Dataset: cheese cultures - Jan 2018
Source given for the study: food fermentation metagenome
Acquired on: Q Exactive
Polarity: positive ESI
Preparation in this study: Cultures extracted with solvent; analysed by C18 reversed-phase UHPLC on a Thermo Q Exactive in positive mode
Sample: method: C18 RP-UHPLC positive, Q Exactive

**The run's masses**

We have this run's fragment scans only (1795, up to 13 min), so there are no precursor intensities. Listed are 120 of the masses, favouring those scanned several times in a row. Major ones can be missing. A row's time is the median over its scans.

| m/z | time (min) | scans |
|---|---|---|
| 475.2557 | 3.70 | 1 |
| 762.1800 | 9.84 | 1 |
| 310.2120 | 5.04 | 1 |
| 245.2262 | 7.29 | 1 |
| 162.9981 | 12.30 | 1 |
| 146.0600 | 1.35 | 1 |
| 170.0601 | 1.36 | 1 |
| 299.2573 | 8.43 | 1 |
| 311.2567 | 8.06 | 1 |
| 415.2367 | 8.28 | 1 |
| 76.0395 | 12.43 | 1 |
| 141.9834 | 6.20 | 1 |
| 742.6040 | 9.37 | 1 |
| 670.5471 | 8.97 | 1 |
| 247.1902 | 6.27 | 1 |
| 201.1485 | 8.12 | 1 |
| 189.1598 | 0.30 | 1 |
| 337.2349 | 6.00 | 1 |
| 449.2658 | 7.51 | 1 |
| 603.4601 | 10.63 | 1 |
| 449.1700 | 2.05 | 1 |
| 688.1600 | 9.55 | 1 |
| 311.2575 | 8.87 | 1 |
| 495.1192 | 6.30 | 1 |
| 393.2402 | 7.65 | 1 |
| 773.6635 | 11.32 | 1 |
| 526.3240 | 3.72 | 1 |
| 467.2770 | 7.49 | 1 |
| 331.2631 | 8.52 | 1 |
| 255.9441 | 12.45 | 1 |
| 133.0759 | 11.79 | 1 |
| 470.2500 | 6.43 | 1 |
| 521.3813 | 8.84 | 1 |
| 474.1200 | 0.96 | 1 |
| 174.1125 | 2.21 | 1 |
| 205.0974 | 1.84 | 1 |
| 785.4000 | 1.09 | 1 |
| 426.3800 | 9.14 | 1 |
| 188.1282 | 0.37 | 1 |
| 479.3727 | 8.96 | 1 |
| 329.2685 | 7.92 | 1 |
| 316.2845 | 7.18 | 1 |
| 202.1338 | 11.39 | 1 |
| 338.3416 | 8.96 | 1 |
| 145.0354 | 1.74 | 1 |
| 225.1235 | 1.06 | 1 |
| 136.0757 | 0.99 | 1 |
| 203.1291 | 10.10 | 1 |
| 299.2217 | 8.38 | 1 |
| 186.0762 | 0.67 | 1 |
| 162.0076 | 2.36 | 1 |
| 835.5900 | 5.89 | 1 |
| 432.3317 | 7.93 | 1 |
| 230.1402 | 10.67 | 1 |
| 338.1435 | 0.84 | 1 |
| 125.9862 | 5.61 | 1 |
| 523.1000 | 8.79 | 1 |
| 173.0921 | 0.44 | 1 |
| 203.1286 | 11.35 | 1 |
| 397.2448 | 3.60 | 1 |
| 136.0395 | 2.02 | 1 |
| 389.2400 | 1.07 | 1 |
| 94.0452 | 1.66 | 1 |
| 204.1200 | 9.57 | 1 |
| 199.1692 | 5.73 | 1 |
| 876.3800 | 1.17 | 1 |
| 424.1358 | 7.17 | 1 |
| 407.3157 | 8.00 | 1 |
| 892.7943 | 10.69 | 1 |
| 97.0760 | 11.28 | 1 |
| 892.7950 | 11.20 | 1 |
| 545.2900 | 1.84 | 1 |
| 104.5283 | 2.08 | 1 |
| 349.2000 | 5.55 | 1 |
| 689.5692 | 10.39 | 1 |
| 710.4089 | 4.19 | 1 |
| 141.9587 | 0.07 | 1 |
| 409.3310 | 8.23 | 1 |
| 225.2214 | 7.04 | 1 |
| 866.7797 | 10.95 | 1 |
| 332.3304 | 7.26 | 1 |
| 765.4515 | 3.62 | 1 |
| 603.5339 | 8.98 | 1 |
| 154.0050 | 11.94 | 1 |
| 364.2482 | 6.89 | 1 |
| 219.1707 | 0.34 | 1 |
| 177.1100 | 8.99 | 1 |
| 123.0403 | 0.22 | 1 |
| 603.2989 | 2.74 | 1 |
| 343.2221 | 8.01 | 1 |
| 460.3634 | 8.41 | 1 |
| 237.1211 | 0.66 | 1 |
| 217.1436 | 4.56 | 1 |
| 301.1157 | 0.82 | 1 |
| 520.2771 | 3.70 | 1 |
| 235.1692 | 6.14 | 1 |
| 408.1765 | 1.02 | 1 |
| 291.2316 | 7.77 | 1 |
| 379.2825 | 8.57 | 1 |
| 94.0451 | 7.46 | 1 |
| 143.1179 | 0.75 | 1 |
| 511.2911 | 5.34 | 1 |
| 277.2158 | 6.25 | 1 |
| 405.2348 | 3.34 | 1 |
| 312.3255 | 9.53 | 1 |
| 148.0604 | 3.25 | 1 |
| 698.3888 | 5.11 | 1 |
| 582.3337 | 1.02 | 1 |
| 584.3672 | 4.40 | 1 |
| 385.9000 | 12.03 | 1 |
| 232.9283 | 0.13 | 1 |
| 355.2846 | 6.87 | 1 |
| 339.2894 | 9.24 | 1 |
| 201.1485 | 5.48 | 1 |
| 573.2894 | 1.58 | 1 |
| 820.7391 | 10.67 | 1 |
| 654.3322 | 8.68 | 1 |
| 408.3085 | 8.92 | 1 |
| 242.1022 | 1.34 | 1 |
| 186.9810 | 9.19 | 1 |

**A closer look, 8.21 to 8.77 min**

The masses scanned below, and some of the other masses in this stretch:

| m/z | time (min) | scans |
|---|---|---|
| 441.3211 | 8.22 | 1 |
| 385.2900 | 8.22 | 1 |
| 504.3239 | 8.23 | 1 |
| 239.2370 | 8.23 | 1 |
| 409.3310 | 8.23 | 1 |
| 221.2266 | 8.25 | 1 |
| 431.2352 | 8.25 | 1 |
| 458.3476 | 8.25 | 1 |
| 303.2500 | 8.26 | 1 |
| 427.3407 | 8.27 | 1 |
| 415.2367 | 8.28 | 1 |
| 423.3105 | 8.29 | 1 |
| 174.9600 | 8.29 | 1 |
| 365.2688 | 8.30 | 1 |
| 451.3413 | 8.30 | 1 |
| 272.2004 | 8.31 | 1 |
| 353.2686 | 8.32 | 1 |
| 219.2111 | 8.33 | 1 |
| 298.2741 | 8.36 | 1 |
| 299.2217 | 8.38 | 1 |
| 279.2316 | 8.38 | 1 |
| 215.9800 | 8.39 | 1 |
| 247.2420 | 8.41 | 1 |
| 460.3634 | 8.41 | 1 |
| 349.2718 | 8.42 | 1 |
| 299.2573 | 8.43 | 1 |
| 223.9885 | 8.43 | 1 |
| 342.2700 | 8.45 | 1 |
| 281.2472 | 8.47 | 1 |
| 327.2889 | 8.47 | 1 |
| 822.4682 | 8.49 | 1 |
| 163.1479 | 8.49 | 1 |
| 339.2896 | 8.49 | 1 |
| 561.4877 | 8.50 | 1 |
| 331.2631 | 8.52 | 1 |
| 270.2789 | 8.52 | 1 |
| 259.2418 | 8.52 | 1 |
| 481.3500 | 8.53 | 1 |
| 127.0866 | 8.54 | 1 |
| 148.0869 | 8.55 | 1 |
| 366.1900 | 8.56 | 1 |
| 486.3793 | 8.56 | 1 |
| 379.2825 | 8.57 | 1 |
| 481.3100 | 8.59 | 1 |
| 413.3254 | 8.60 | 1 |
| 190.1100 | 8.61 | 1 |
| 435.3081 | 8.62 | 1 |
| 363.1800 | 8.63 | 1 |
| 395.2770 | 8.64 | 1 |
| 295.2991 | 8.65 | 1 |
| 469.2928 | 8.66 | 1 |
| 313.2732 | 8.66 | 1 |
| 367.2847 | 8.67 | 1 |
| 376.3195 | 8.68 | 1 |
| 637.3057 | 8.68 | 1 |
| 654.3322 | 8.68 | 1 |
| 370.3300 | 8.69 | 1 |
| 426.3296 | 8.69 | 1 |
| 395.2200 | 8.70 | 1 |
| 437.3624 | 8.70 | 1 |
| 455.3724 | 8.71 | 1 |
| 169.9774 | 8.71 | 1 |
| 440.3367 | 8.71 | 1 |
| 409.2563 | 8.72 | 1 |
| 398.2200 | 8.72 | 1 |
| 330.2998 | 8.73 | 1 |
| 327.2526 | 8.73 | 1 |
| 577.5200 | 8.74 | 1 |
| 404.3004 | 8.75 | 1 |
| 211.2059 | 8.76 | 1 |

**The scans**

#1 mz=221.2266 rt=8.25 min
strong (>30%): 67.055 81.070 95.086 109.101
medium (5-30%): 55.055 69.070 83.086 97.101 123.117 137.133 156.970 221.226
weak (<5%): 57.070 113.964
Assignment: Composition C16H29+; not identified further.
Assigned peaks:
m/z 55.055 C4H7+
m/z 57.070 C4H9+
m/z 67.055 C5H7+
m/z 69.070 C5H9+
m/z 81.070 C6H9+
m/z 83.086 C6H11+
m/z 95.086 C7H11+
m/z 97.101 C7H13+
m/z 109.101 C8H13+
m/z 123.117 C9H15+ (loss of C7H14)
m/z 137.133 C10H17+ (loss of C6H12)
m/z 221.226 precursor

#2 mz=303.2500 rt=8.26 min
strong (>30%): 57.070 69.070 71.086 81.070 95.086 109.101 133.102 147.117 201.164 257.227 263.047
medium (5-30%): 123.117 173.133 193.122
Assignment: Small ions: 95.086 C7H11+, 81.070 C6H9+, 71.086 C5H11+, 69.070 C5H9+, 57.070 C4H9+. No formula scored well. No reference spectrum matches.

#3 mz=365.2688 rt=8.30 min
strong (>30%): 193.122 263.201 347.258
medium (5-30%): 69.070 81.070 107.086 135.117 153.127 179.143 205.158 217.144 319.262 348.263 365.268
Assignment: Composition C22H37O4+; not identified further.
Assigned peaks:
m/z 69.070 C5H9+
m/z 81.070 C6H9+
m/z 107.086 C8H11+
m/z 135.117 C10H15+
m/z 153.127 C10H17O+
m/z 179.143 C12H19O+
m/z 193.122 C12H17O2+
m/z 205.158 C14H21O+
m/z 217.144 C11H21O4+
m/z 263.201 C17H27O2+
m/z 319.262 C21H35O2+ (loss of CH2O2)
m/z 347.258 C22H35O3+ (loss of H2O)
m/z 365.268 precursor

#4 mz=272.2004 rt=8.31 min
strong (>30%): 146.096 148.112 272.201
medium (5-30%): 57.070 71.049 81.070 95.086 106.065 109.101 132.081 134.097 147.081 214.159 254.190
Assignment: Ion C18H26NO+, likely [M+H]+ of C18H25NO; structure open.
Assigned peaks:
m/z 57.070 C4H9+
m/z 71.049 C4H7O+
m/z 81.070 C6H9+
m/z 95.086 C7H11+
m/z 106.065 C7H8N+
m/z 109.101 C8H13+
m/z 132.081 C9H10N+
m/z 134.097 C9H12N+
m/z 146.096 C10H12N+
m/z 147.081 C10H11O+
m/z 148.112 C10H14N+
m/z 214.159 C15H20N+ (loss of C3H6O)
m/z 254.190 C18H24N+ (loss of H2O)
m/z 272.201 precursor

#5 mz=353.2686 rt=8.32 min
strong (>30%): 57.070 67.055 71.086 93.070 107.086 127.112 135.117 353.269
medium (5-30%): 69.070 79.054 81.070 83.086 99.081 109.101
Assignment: Composition C21H37O4+; not identified further.
Assigned peaks:
m/z 57.070 C4H9+
m/z 67.055 C5H7+
m/z 69.070 C5H9+
m/z 71.086 C5H11+
m/z 79.054 C6H7+
m/z 81.070 C6H9+
m/z 83.086 C6H11+
m/z 93.070 C7H9+
m/z 99.081 C6H11O+
m/z 107.086 C8H11+
m/z 109.101 C8H13+
m/z 127.112 C8H15O+
m/z 135.117 C10H15+
m/z 353.269 precursor

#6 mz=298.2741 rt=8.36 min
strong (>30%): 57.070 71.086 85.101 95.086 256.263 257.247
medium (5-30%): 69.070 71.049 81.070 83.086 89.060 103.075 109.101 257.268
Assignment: Composition C18H36NO2+; not identified further.
Assigned peaks:
m/z 57.070 C4H9+
m/z 69.070 C5H9+
m/z 71.049 C4H7O+
m/z 71.086 C5H11+
m/z 81.070 C6H9+
m/z 83.086 C6H11+
m/z 85.101 C6H13+
m/z 95.086 C7H11+
m/z 103.075 C5H11O2+
m/z 109.101 C8H13+
m/z 256.263 C16H34NO+ (loss of C2H2O)
m/z 257.247 C16H33O2+ (loss of C2H3N)

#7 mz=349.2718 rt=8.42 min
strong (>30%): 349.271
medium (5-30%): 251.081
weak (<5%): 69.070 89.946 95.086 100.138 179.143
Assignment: Small ions: 95.086 C7H11+, 69.070 C5H9+. No formula scored well. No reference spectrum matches.

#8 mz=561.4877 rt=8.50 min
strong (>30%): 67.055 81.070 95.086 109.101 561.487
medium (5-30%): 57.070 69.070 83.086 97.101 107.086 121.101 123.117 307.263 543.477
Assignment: Composition C36H65O4+; not identified further.
Assigned peaks:
m/z 57.070 C4H9+
m/z 67.055 C5H7+
m/z 69.070 C5H9+
m/z 81.070 C6H9+
m/z 83.086 C6H11+
m/z 95.086 C7H11+
m/z 97.101 C7H13+
m/z 107.086 C8H11+
m/z 109.101 C8H13+
m/z 121.101 C9H13+
m/z 123.117 C9H15+
m/z 307.263 C20H35O2+
m/z 543.477 C36H63O3+ (loss of H2O)
m/z 561.487 precursor

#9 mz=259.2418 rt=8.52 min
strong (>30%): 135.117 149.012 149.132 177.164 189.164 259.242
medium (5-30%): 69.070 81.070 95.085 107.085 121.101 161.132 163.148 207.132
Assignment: Composition C19H31+; not identified further.
Assigned peaks:
m/z 69.070 C5H9+
m/z 81.070 C6H9+
m/z 95.085 C7H11+
m/z 107.085 C8H11+
m/z 121.101 C9H13+
m/z 135.117 C10H15+
m/z 149.132 C11H17+
m/z 161.132 C12H17+ (loss of C7H14)
m/z 163.148 C12H19+ (loss of C7H12)
m/z 177.164 C13H21+ (loss of C6H10)
m/z 189.164 C14H21+ (loss of C5H10)
m/z 259.242 precursor

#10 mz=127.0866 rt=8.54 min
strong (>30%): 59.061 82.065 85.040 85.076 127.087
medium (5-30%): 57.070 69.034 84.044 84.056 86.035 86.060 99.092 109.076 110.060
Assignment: Composition C6H11N2O+; not identified further.
Assigned peaks:
m/z 57.070 C4H9+ (loss of C2H2N2O)
m/z 59.061 C2H7N2+ (loss of C4H4O)
m/z 69.034 C4H5O+ (loss of C2H6N2)
m/z 82.065 C5H8N+ (loss of CH3NO)
m/z 84.044 C4H6NO+ (loss of C2H5N)
m/z 85.040 C3H5N2O+ (loss of C3H6)
m/z 85.076 C4H9N2+ (loss of C2H2O)
m/z 86.060 C4H8NO+ (loss of C2H3N)
m/z 99.092 C5H11N2+ (loss of CO)
m/z 109.076 C6H9N2+ (loss of H2O)
m/z 110.060 C6H8NO+ (loss of NH3)
m/z 127.087 precursor

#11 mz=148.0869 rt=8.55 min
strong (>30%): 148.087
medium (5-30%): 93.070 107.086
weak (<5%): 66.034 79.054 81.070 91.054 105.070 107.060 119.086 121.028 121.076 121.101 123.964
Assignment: Composition C8H10N3+; not identified further.
Assigned peaks:
m/z 66.034 C4H4N+ (loss of C4H6N2)
m/z 79.054 C6H7+ (loss of C2H3N3)
m/z 81.070 C6H9+ (loss of C2HN3)
m/z 91.054 C7H7+ (loss of CH3N3)
m/z 93.070 C7H9+ (loss of CHN3)
m/z 107.060 C6H7N2+ (loss of C2H3N)
m/z 121.076 C7H9N2+ (loss of HCN)
m/z 148.087 precursor

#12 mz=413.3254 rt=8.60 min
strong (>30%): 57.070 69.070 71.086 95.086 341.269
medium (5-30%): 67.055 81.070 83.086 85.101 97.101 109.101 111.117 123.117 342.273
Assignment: Composition C24H45O5+; not identified further.
Assigned peaks:
m/z 57.070 C4H9+
m/z 67.055 C5H7+
m/z 69.070 C5H9+
m/z 71.086 C5H11+
m/z 81.070 C6H9+
m/z 83.086 C6H11+
m/z 85.101 C6H13+
m/z 95.086 C7H11+
m/z 97.101 C7H13+
m/z 109.101 C8H13+
m/z 111.117 C8H15+
m/z 123.117 C9H15+
m/z 341.269 C20H37O4+ (loss of C4H8O)

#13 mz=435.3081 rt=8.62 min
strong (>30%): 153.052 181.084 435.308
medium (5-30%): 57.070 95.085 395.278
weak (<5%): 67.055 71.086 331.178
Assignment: Composition C24H44NaO5+; not identified further. This ion alone may not settle the call.
Assigned peaks:
m/z 57.070 C4H9+
m/z 95.085 C7H11+
m/z 153.052 C6H10NaO3+
m/z 181.084 C8H14NaO3+
m/z 435.308 precursor

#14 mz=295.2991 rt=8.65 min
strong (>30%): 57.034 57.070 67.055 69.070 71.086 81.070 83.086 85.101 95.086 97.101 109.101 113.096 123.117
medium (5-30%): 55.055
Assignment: Composition C20H39O+; not identified further.
Assigned peaks:
m/z 55.055 C4H7+
m/z 57.034 C3H5O+
m/z 57.070 C4H9+
m/z 67.055 C5H7+
m/z 69.070 C5H9+
m/z 71.086 C5H11+
m/z 81.070 C6H9+
m/z 83.086 C6H11+
m/z 85.101 C6H13+
m/z 95.086 C7H11+
m/z 97.101 C7H13+
m/z 109.101 C8H13+
m/z 113.096 C7H13O+
m/z 123.117 C9H15+

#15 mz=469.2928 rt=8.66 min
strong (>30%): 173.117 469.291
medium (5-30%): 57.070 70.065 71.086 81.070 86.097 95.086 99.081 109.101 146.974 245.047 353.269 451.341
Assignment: Small ions: 173.117 C9H17O3+, 109.101 C8H13+, 99.081 C6H11O+, 95.086 C7H11+, 86.097 C5H12N+, 81.070 C6H9+, 71.086 C5H11+, 70.065 C4H8N+, 57.070 C4H9+. No formula scored well. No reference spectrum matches.

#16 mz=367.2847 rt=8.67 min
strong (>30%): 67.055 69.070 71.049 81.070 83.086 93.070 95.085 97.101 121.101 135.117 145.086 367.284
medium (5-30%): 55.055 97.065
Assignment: Composition C22H39O4+; not identified further. Class: Glycerolipids.
Assigned peaks:
m/z 55.055 C4H7+
m/z 67.055 C5H7+
m/z 69.070 C5H9+
m/z 71.049 C4H7O+
m/z 81.070 C6H9+
m/z 83.086 C6H11+
m/z 93.070 C7H9+
m/z 95.085 C7H11+
m/z 97.065 C6H9O+
m/z 97.101 C7H13+
m/z 121.101 C9H13+
m/z 135.117 C10H15+
m/z 145.086 C7H13O3+
m/z 367.284 precursor

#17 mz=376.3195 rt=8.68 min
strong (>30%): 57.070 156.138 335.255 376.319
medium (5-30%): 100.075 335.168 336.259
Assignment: Small ions: 156.138 C9H18NO+, 100.075 C5H10NO+, 57.070 C4H9+. No formula scored well. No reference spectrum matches.

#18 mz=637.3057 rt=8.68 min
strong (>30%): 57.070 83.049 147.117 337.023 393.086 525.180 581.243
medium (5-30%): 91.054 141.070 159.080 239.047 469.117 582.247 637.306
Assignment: Ion formula probably C33H51O8P2+.
Assigned peaks:
m/z 57.070 C4H9+
m/z 83.049 C5H7O+
m/z 91.054 C7H7+
m/z 141.070 C11H9+
m/z 147.117 C11H15+
m/z 159.080 C11H11O+
m/z 239.047 C11H12O4P+
m/z 337.023 C11H15O8P2+
m/z 393.086 C15H23O8P2+
m/z 469.117 C21H27O8P2+
m/z 525.180 C25H35O8P2+
m/z 581.243 C29H43O8P2+ (loss of C4H8)
m/z 637.306 precursor
Ranked candidates for C33H50O8P2 [M+H]+:
CC(C)(C)c1ccc(OP2(=O)OCC3(CO2)COP(=O)(Oc2ccc(C(C)(C)C)cc2C(C)(C)C)OC3)c(C(C)(C)C)c1: 0.49
none of these: 0.51

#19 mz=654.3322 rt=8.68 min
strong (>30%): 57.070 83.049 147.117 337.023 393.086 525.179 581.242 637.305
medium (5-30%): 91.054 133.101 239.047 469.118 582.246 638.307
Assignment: [M+NH4]+ of C33H50O8P2; best candidate, uncertain: CC(C)(C)c1ccc(OP2(=O)OCC3(CO2)COP(=O)(Oc2ccc(C(C)(C)C)cc2C(C)(C)C)OC3)c(C(C)(C)C)c1.
Assigned peaks:
m/z 57.070 C4H9+
m/z 83.049 C5H7O+
m/z 91.054 C7H7+
m/z 133.101 C10H13+
m/z 147.117 C11H15+
m/z 239.047 C11H12O4P+
m/z 337.023 C11H15O8P2+
m/z 393.086 C15H23O8P2+
m/z 469.118 C21H27O8P2+
m/z 525.179 C25H35O8P2+
m/z 581.242 C29H43O8P2+ (loss of C4H11N)
m/z 637.305 C33H51O8P2+ (loss of NH3)
Ranked candidates for C33H50O8P2 [M+NH4]+:
CC(C)(C)c1ccc(OP2(=O)OCC3(CO2)COP(=O)(Oc2ccc(C(C)(C)C)cc2C(C)(C)C)OC3)c(C(C)(C)C)c1: 0.50
none of these: 0.50

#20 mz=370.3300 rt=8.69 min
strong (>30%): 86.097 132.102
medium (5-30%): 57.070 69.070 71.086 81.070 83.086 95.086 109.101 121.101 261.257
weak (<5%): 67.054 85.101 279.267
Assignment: Ion C22H44NO3+, likely [M+H]+ of C22H43NO3; structure open. Class: Carboxylic acids and derivatives.
Assigned peaks:
m/z 57.070 C4H9+
m/z 67.054 C5H7+
m/z 69.070 C5H9+
m/z 71.086 C5H11+
m/z 81.070 C6H9+
m/z 83.086 C6H11+
m/z 85.101 C6H13+
m/z 86.097 C5H12N+
m/z 95.086 C7H11+
m/z 109.101 C8H13+
m/z 121.101 C9H13+
m/z 132.102 C6H14NO2+
m/z 261.257 C19H33+

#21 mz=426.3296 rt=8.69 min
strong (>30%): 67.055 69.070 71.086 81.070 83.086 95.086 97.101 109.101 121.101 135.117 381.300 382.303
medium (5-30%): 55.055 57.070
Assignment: Composition C25H45O5+; not identified further. The selected precursor is its M+1 isotope peak.

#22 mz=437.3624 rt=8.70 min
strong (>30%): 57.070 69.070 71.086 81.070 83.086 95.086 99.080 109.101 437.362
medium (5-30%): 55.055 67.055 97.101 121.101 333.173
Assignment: Ion formula probably C27H49O4+.
Assigned peaks:
m/z 55.055 C4H7+
m/z 57.070 C4H9+
m/z 67.055 C5H7+
m/z 69.070 C5H9+
m/z 71.086 C5H11+
m/z 81.070 C6H9+
m/z 83.086 C6H11+
m/z 95.086 C7H11+
m/z 97.101 C7H13+
m/z 99.080 C6H11O+
m/z 109.101 C8H13+
m/z 121.101 C9H13+
m/z 437.362 precursor

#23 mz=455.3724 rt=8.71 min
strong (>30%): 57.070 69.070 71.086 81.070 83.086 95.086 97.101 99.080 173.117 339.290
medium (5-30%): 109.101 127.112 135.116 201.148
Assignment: Ion formula probably C27H51O5+.
Assigned peaks:
m/z 57.070 C4H9+
m/z 69.070 C5H9+
m/z 71.086 C5H11+
m/z 81.070 C6H9+
m/z 83.086 C6H11+
m/z 95.086 C7H11+
m/z 97.101 C7H13+
m/z 99.080 C6H11O+
m/z 109.101 C8H13+
m/z 127.112 C8H15O+
m/z 135.116 C10H15+
m/z 173.117 C9H17O3+
m/z 201.148 C11H21O3+
m/z 339.290 C21H39O3+

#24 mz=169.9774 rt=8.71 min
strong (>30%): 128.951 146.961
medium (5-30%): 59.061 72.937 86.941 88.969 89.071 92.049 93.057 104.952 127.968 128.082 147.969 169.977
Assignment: Likely inorganic or metal-containing ion.

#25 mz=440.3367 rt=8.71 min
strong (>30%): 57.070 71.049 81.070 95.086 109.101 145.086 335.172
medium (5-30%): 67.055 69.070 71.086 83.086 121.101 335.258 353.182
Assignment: Ion formula probably C25H46NO5+.
Assigned peaks:
m/z 57.070 C4H9+
m/z 67.055 C5H7+
m/z 69.070 C5H9+
m/z 71.049 C4H7O+
m/z 71.086 C5H11+
m/z 81.070 C6H9+
m/z 83.086 C6H11+
m/z 95.086 C7H11+
m/z 109.101 C8H13+
m/z 121.101 C9H13+
m/z 145.086 C7H13O3+
m/z 335.258 C21H35O3+

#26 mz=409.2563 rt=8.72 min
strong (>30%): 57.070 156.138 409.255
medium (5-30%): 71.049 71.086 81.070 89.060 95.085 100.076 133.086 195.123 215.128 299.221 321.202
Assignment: Ion C21H38NaO6+, likely [M+Na]+ of C21H38O6; structure open. Class: Glycerolipids. This ion alone may not settle the call.
Assigned peaks:
m/z 57.070 C4H9+
m/z 71.049 C4H7O+
m/z 71.086 C5H11+
m/z 81.070 C6H9+
m/z 95.085 C7H11+
m/z 195.123 C8H19O5+
m/z 215.128 C11H19O4+
m/z 299.221 C17H31O4+
m/z 409.255 precursor

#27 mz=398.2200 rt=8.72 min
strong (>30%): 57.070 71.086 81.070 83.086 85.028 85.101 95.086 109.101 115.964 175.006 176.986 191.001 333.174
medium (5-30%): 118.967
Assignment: Small ions: 109.101 C8H13+, 95.086 C7H11+, 85.101 C6H13+, 85.028 C4H5O2+, 83.086 C6H11+, 81.070 C6H9+, 71.086 C5H11+, 57.070 C4H9+. No formula scored well. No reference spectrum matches.

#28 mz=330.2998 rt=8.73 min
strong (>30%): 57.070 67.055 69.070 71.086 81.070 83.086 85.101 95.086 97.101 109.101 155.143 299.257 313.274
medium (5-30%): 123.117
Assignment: Composition C19H40NO3+; not identified further.
Assigned peaks:
m/z 57.070 C4H9+
m/z 67.055 C5H7+
m/z 69.070 C5H9+
m/z 71.086 C5H11+
m/z 81.070 C6H9+
m/z 83.086 C6H11+
m/z 85.101 C6H13+
m/z 95.086 C7H11+
m/z 97.101 C7H13+
m/z 109.101 C8H13+
m/z 123.117 C9H15+
m/z 155.143 C10H19O+
m/z 299.257 C18H35O3+ (loss of CH5N)
m/z 313.274 C19H37O3+ (loss of NH3)

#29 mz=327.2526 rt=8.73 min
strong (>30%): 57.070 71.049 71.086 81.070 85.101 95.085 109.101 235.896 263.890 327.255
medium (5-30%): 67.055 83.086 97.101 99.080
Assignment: Ranked ion formulas (unconfirmed): C19H35O4+, score 0.71. The first would be C19H34O4 as [M+H]+. Assuming C19H35O4+: assigned ions: 109.101 C8H13+, 99.080 C6H11O+, 97.101 C7H13+, 95.085 C7H11+, 85.101 C6H13+, 83.086 C6H11+, 81.070 C6H9+, 71.086 C5H11+, 71.049 C4H7O+, 67.055 C5H7+, 57.070 C4H9+. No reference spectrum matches.

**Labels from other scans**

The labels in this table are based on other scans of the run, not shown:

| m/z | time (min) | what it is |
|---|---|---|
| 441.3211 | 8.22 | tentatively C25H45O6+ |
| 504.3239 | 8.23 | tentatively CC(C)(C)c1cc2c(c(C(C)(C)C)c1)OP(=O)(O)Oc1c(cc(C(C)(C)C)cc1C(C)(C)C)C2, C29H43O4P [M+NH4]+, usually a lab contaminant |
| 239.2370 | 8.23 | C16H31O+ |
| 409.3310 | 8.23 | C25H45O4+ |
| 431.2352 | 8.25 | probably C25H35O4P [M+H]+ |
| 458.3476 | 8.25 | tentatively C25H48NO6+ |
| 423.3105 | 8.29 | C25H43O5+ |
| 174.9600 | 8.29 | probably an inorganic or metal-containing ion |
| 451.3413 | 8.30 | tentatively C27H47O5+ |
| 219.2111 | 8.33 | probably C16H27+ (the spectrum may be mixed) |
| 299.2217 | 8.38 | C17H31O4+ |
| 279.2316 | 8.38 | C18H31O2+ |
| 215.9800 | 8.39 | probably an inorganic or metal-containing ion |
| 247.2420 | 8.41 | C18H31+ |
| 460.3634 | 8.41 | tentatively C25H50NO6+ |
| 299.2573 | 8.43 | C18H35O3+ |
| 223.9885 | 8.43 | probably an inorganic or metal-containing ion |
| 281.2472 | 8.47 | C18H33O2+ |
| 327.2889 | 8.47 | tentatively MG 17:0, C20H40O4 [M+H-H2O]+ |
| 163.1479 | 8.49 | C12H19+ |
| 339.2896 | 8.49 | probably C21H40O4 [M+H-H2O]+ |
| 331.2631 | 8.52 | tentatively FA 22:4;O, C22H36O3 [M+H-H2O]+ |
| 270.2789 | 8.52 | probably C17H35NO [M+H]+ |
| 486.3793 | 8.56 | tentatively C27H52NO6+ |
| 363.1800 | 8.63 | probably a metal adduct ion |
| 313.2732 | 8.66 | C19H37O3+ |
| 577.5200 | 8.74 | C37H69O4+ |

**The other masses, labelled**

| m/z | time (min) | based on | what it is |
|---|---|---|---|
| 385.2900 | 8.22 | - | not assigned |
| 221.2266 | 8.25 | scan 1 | C16H29+ |
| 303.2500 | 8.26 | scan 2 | not assigned |
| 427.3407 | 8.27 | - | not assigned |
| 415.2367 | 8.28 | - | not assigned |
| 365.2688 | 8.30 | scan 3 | C22H37O4+ |
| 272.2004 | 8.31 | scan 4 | probably C18H25NO [M+H]+ |
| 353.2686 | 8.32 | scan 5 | C21H37O4+ |
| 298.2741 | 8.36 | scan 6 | C18H36NO2+ |
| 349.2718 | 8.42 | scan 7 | not assigned |
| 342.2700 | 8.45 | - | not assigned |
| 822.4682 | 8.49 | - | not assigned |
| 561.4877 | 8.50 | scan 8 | C36H65O4+ |
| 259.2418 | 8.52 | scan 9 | C19H31+ |
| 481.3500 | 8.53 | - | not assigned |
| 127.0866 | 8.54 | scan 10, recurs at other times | C6H11N2O+ (perhaps background, or a peak's tail) |
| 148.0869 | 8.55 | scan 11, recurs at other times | C8H10N3+ (perhaps background, or a peak's tail) |
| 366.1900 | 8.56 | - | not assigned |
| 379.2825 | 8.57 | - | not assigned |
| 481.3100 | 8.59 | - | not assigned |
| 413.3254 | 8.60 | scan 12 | C24H45O5+ |
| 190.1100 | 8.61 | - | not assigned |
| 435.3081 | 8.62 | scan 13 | probably C24H44NaO5+ |
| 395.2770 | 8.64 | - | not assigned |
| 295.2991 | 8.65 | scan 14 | C20H39O+ |
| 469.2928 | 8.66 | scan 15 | not assigned |
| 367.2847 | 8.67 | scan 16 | C22H39O4+ |
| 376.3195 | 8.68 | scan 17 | not assigned |
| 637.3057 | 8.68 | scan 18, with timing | probably [M+H]+ of the molecule that gives 654.3322 (C33H50O8P2), usually a lab contaminant |
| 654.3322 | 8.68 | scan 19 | tentatively CC(C)(C)c1ccc(OP2(=O)OCC3(CO2)COP(=O)(Oc2ccc(C(C)(C)C)cc2C(C)(C)C)OC3)c(C(C)(C)C)c1, C33H50O8P2 [M+NH4]+, usually a lab contaminant |
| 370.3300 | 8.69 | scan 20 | probably C22H43NO3 [M+H]+ |
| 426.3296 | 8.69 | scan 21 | perhaps an isotope peak of C25H45O5+ |
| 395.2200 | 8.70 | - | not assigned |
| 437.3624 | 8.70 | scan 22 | tentatively C27H49O4+ |
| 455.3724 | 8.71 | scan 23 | tentatively C27H51O5+ |
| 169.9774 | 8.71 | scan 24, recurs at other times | probably an inorganic or metal-containing ion (perhaps background, or a peak's tail) |
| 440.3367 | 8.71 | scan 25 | tentatively C25H46NO5+ |
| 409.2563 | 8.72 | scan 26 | probably C21H38O6 [M+Na]+ |
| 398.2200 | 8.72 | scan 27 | not assigned |
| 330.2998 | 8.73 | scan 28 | C19H40NO3+ |
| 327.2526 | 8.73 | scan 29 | not assigned |
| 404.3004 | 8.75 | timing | probably [M+NH4]+ of the molecule that gives 409.2563 (C21H38O6) |
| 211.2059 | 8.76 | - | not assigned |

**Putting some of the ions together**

- At 8.68 min, 2 masses probably come from one molecule, tentatively CC(C)(C)c1ccc(OP2(=O)OCC3(CO2)COP(=O)(Oc2ccc(C(C)(C)C)cc2C(C)(C)C)OC3)c(C(C)(C)C)c1 (C33H50O8P2), usually a lab contaminant: 654.3322 [M+NH4]+ and 637.3057 [M+H]+.
- At 8.72 min, 2 masses probably come from one molecule, C21H38O6: 409.2563 [M+Na]+ and 404.3004 [M+NH4]+.